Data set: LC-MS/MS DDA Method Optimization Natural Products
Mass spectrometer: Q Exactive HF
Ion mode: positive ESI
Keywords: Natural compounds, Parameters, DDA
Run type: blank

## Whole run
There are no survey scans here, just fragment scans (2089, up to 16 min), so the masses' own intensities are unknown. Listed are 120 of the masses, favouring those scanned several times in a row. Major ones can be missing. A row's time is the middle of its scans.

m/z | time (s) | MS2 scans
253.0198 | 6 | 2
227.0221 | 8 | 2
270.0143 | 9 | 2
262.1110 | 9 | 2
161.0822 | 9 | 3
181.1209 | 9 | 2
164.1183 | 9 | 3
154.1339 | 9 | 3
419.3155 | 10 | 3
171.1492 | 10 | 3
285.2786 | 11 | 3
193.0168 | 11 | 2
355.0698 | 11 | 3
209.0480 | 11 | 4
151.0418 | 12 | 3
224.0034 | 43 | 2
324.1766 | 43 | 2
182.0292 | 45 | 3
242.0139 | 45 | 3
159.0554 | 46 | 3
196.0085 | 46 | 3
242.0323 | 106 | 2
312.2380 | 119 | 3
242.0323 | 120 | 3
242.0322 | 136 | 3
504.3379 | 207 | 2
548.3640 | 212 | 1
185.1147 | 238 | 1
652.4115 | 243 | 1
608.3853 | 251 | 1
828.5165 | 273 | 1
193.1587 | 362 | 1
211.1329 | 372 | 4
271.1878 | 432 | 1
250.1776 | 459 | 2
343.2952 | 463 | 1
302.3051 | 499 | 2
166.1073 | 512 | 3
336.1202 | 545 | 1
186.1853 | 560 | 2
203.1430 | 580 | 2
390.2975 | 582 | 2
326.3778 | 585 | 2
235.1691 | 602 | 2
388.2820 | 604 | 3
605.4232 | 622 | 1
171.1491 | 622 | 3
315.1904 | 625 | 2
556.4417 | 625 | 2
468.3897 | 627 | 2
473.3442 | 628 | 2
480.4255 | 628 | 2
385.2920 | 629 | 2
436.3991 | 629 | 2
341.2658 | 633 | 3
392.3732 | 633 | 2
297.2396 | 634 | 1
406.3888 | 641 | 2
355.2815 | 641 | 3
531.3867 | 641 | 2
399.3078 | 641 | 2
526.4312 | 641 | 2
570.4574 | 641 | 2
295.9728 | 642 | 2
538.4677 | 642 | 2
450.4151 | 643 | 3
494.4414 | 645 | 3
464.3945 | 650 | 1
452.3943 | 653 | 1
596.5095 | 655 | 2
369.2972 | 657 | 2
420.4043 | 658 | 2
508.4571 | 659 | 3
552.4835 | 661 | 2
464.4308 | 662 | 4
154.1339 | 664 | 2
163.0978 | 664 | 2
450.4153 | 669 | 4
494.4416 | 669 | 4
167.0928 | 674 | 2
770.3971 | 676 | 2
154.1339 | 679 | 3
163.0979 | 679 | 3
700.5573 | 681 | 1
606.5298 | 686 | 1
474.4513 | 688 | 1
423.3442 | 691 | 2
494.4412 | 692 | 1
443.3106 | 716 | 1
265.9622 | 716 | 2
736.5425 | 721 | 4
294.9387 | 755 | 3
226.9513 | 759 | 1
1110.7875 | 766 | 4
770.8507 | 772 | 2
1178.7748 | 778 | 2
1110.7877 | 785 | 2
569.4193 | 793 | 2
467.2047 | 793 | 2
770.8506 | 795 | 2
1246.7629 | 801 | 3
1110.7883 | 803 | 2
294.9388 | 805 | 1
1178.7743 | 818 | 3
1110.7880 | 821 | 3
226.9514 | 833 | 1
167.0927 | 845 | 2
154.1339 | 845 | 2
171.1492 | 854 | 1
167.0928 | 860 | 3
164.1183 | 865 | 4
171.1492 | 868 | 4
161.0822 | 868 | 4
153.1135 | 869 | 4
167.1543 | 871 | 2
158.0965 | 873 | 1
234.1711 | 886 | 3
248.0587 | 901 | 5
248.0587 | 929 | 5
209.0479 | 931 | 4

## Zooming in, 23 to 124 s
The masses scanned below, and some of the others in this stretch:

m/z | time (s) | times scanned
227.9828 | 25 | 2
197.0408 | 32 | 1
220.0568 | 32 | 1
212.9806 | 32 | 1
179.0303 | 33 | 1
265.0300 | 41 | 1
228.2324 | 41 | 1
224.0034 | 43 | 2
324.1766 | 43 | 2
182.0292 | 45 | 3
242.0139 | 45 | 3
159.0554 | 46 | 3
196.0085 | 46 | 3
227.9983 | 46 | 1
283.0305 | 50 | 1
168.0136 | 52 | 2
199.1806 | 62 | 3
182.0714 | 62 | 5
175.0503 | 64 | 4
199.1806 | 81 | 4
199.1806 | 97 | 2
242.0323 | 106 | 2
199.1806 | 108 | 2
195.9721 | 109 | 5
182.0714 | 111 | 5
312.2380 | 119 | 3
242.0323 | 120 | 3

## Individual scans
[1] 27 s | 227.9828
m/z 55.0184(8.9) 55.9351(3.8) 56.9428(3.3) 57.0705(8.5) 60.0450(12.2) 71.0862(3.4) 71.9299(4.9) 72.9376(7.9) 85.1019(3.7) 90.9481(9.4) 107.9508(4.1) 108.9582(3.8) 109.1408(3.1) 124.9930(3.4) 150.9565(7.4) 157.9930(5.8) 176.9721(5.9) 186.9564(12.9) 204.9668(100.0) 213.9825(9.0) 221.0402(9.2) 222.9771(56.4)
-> Likely inorganic or metal-containing ion. (p = 0.80)

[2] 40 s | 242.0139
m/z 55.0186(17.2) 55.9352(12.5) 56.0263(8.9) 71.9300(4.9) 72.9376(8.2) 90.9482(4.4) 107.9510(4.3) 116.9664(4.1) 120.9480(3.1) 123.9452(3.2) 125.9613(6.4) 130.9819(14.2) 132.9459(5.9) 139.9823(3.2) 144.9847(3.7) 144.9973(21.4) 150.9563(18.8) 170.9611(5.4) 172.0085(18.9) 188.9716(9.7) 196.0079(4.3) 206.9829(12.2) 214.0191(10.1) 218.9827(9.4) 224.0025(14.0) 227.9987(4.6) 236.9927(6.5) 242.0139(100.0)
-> Losses from the precursor: H2O to 224.0025, CO to 214.0191, CH2O2 to 196.0079. No confident formula. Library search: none.

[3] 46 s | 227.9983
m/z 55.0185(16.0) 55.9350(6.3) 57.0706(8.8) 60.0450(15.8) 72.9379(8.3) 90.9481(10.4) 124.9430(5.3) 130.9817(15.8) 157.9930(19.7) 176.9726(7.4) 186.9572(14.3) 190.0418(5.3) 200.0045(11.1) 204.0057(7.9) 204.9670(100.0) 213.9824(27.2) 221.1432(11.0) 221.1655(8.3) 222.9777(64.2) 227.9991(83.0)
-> Losses from the precursor: CO to 200.0045. No confident formula. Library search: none.

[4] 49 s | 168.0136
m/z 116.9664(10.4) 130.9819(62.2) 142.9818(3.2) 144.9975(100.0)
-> Likely inorganic or metal-containing ion. A better scan would help confirm this. (p = 0.78)

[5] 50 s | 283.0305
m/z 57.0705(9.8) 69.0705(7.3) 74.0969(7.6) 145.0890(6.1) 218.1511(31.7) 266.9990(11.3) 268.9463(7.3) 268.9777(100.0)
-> Likely inorganic or metal-containing ion. A better scan would help confirm this. (p = 0.78)

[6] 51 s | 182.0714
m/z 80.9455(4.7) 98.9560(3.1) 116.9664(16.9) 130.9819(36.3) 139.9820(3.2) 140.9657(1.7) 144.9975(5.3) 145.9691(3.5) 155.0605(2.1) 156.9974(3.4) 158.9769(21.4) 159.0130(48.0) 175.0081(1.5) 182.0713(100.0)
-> Likely inorganic or metal-containing ion. A better scan would help confirm this. (p = 0.78)

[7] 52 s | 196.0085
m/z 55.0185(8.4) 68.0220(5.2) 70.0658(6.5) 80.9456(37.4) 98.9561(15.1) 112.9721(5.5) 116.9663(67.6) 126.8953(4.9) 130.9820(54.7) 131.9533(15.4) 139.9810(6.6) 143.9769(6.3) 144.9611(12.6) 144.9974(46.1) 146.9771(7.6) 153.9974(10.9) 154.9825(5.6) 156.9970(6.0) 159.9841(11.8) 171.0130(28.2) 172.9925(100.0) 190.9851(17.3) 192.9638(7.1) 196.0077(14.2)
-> Likely inorganic or metal-containing ion. (p = 0.80)

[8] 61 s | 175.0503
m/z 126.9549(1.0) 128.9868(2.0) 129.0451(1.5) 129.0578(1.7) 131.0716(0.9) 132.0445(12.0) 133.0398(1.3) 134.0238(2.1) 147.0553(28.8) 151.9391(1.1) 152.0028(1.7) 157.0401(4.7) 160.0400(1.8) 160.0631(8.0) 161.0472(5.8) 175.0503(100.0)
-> Ion formula C9H7N2O2+; adduct and structure open. (p = 1.00).
Peak assignments:
m/z 129.0451 C8H5N2+
m/z 132.0445 C8H6NO+
m/z 133.0398 C7H5N2O+
m/z 134.0238 C7H4NO2+
m/z 147.0553 C8H7N2O+
m/z 157.0401 C9H5N2O+
m/z 175.0503 precursor

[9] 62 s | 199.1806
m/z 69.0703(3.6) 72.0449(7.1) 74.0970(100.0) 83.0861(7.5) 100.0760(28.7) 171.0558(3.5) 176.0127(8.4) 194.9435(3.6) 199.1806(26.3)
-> Ion C11H23N2O+, likely [M+H]+ of C11H22N2O; structure open. (p = 0.95). Class: Organic carbonic acids and derivatives.
Peak assignments:
m/z 72.0449 C3H6NO+
m/z 74.0970 C4H12N+
m/z 83.0861 C6H11+
m/z 100.0760 C5H10NO+
m/z 199.1806 precursor
Possible structures for C11H22N2O [M+H]+ (probability):
3-cyclohexyl-1,1-diethylurea, CCN(CC)C(=O)NC1CCCCC1 0.20
something else 0.80

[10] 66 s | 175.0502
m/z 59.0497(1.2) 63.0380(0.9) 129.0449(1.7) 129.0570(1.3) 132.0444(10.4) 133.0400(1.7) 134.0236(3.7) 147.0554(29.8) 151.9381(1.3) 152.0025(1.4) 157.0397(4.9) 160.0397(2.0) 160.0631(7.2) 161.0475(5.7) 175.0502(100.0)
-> Ion formula C9H7N2O2+; adduct and structure open. (p = 1.00).
Peak assignments:
m/z 129.0449 C8H5N2+
m/z 132.0444 C8H6NO+
m/z 133.0400 C7H5N2O+
m/z 134.0236 C7H4NO2+
m/z 147.0554 C8H7N2O+
m/z 157.0397 C9H5N2O+
m/z 175.0502 precursor

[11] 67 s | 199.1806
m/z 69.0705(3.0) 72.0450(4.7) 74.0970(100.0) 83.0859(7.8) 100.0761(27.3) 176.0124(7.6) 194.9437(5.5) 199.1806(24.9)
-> Ion C11H23N2O+, likely [M+H]+ of C11H22N2O; structure open. (p = 0.95). Class: Organic carbonic acids and derivatives.
Peak assignments:
m/z 72.0450 C3H6NO+
m/z 74.0970 C4H12N+
m/z 83.0859 C6H11+
m/z 100.0761 C5H10NO+
m/z 199.1806 precursor
Possible structures for C11H22N2O [M+H]+ (probability):
3-cyclohexyl-1,1-diethylurea, CCN(CC)C(=O)NC1CCCCC1 0.20
something else 0.80

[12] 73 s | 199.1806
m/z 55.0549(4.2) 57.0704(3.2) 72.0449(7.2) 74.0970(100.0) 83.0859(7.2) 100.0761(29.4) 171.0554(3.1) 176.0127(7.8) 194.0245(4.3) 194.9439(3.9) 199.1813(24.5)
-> Ion C11H23N2O+, likely [M+H]+ of C11H22N2O; structure open. (p = 0.95). Class: Organic carbonic acids and derivatives.
Peak assignments:
m/z 55.0549 C4H7+
m/z 72.0449 C3H6NO+
m/z 74.0970 C4H12N+
m/z 83.0859 C6H11+
m/z 100.0761 C5H10NO+
m/z 199.1813 precursor
Possible structures for C11H22N2O [M+H]+ (probability):
3-cyclohexyl-1,1-diethylurea, CCN(CC)C(=O)NC1CCCCC1 0.20
something else 0.80

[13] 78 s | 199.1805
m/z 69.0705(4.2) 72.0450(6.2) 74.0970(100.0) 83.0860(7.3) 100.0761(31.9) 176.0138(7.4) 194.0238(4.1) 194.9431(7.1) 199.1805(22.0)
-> Ion C11H23N2O+, likely [M+H]+ of C11H22N2O; structure open. (p = 0.95). Class: Organic carbonic acids and derivatives.
Peak assignments:
m/z 69.0705 C5H9+
m/z 72.0450 C3H6NO+
m/z 74.0970 C4H12N+
m/z 83.0860 C6H11+
m/z 100.0761 C5H10NO+
m/z 199.1805 precursor
Possible structures for C11H22N2O [M+H]+ (probability):
3-cyclohexyl-1,1-diethylurea, CCN(CC)C(=O)NC1CCCCC1 0.20
something else 0.80

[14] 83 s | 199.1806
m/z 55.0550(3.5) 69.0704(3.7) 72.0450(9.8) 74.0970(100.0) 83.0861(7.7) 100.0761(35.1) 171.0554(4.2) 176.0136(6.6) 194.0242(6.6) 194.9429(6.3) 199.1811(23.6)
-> Ion C11H23N2O+, likely [M+H]+ of C11H22N2O; structure open. (p = 0.94). Class: Organic carbonic acids and derivatives.
Peak assignments:
m/z 72.0450 C3H6NO+
m/z 74.0970 C4H12N+
m/z 83.0861 C6H11+
m/z 100.0761 C5H10NO+
m/z 199.1811 precursor
Possible structures for C11H22N2O [M+H]+ (probability):
3-cyclohexyl-1,1-diethylurea, CCN(CC)C(=O)NC1CCCCC1 0.20
something else 0.80

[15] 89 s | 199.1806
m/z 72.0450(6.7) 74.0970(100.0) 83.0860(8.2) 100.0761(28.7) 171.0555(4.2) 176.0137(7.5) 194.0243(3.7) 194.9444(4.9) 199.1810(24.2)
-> Ion C11H23N2O+, likely [M+H]+ of C11H22N2O; structure open. (p = 0.94).
Peak assignments:
m/z 72.0450 C3H6NO+
m/z 74.0970 C4H12N+
m/z 83.0860 C6H11+
m/z 100.0761 C5H10NO+
m/z 199.1810 precursor
Possible structures for C11H22N2O [M+H]+ (probability):
3-cyclohexyl-1,1-diethylurea, CCN(CC)C(=O)NC1CCCCC1 0.20
something else 0.80

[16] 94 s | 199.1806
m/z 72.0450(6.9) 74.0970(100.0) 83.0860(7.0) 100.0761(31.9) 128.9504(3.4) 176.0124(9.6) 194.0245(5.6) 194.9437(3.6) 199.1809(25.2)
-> Ion C11H23N2O+, likely [M+H]+ of C11H22N2O; structure open. (p = 0.94). Class: Organic carbonic acids and derivatives.
Peak assignments:
m/z 72.0450 C3H6NO+
m/z 74.0970 C4H12N+
m/z 83.0860 C6H11+
m/z 100.0761 C5H10NO+
m/z 199.1809 precursor
Possible structures for C11H22N2O [M+H]+ (probability):
3-cyclohexyl-1,1-diethylurea, CCN(CC)C(=O)NC1CCCCC1 0.20
something else 0.80

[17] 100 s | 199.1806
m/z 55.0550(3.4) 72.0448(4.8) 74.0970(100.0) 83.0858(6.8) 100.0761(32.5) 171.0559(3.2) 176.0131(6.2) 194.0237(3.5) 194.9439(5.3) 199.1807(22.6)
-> Ion C11H23N2O+, likely [M+H]+ of C11H22N2O; structure open. (p = 0.95).
Peak assignments:
m/z 72.0448 C3H6NO+
m/z 74.0970 C4H12N+
m/z 83.0858 C6H11+
m/z 100.0761 C5H10NO+
m/z 199.1807 precursor
Possible structures for C11H22N2O [M+H]+ (probability):
3-cyclohexyl-1,1-diethylurea, CCN(CC)C(=O)NC1CCCCC1 0.20
something else 0.80

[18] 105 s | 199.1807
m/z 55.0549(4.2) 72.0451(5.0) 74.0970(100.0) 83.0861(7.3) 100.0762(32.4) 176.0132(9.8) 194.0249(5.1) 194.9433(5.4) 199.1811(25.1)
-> Ion C11H23N2O+, likely [M+H]+ of C11H22N2O; structure open. (p = 0.95). Class: Organic carbonic acids and derivatives.
Peak assignments:
m/z 55.0549 C4H7+
m/z 72.0451 C3H6NO+
m/z 74.0970 C4H12N+
m/z 83.0861 C6H11+
m/z 100.0762 C5H10NO+
m/z 199.1811 precursor
Possible structures for C11H22N2O [M+H]+ (probability):
3-cyclohexyl-1,1-diethylurea, CCN(CC)C(=O)NC1CCCCC1 0.20
something else 0.80

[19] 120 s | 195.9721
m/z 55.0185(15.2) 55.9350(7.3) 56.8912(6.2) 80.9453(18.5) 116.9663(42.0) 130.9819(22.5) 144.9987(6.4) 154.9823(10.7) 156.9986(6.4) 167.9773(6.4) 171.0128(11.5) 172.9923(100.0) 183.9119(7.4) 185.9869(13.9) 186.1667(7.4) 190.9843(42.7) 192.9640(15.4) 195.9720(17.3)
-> Likely inorganic or metal-containing ion. (p = 0.80)

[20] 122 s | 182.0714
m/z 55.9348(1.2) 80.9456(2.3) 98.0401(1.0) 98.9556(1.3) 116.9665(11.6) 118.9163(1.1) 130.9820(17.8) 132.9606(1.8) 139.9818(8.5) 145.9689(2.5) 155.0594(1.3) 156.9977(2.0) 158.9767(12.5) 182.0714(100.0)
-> Likely inorganic or metal-containing ion. (p = 0.80)

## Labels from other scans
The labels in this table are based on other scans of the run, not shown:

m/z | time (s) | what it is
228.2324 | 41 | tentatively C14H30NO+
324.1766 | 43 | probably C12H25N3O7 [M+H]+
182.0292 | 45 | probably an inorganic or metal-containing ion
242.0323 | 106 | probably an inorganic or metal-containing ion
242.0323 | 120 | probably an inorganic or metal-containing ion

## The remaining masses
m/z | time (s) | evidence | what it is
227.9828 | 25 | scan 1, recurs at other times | probably an inorganic or metal-containing ion (perhaps background, or a peak's tail)
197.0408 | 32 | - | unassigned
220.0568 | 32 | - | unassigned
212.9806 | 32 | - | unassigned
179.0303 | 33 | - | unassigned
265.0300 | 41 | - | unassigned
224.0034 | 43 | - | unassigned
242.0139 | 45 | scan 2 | unassigned
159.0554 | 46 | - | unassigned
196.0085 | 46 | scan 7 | probably an inorganic or metal-containing ion
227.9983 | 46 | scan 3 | unassigned
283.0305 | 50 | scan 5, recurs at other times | probably an inorganic or metal-containing ion (perhaps background, or a peak's tail)
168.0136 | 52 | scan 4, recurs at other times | probably an inorganic or metal-containing ion (perhaps background, or a peak's tail)
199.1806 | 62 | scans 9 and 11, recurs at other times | probably C11H22N2O [M+H]+ (perhaps background, or a peak's tail)
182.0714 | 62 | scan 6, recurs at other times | probably an inorganic or metal-containing ion (perhaps background, or a peak's tail)
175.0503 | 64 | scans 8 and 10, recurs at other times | C9H7N2O2+ (perhaps background, or a peak's tail)
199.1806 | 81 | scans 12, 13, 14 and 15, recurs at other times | probably C11H22N2O [M+H]+ (perhaps background, or a peak's tail)
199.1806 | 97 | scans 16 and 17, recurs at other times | probably C11H22N2O [M+H]+ (perhaps background, or a peak's tail)
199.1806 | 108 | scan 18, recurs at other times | probably C11H22N2O [M+H]+ (perhaps background, or a peak's tail)
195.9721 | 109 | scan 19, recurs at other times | probably an inorganic or metal-containing ion (perhaps background, or a peak's tail)
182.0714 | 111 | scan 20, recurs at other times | probably an inorganic or metal-containing ion (perhaps background, or a peak's tail)
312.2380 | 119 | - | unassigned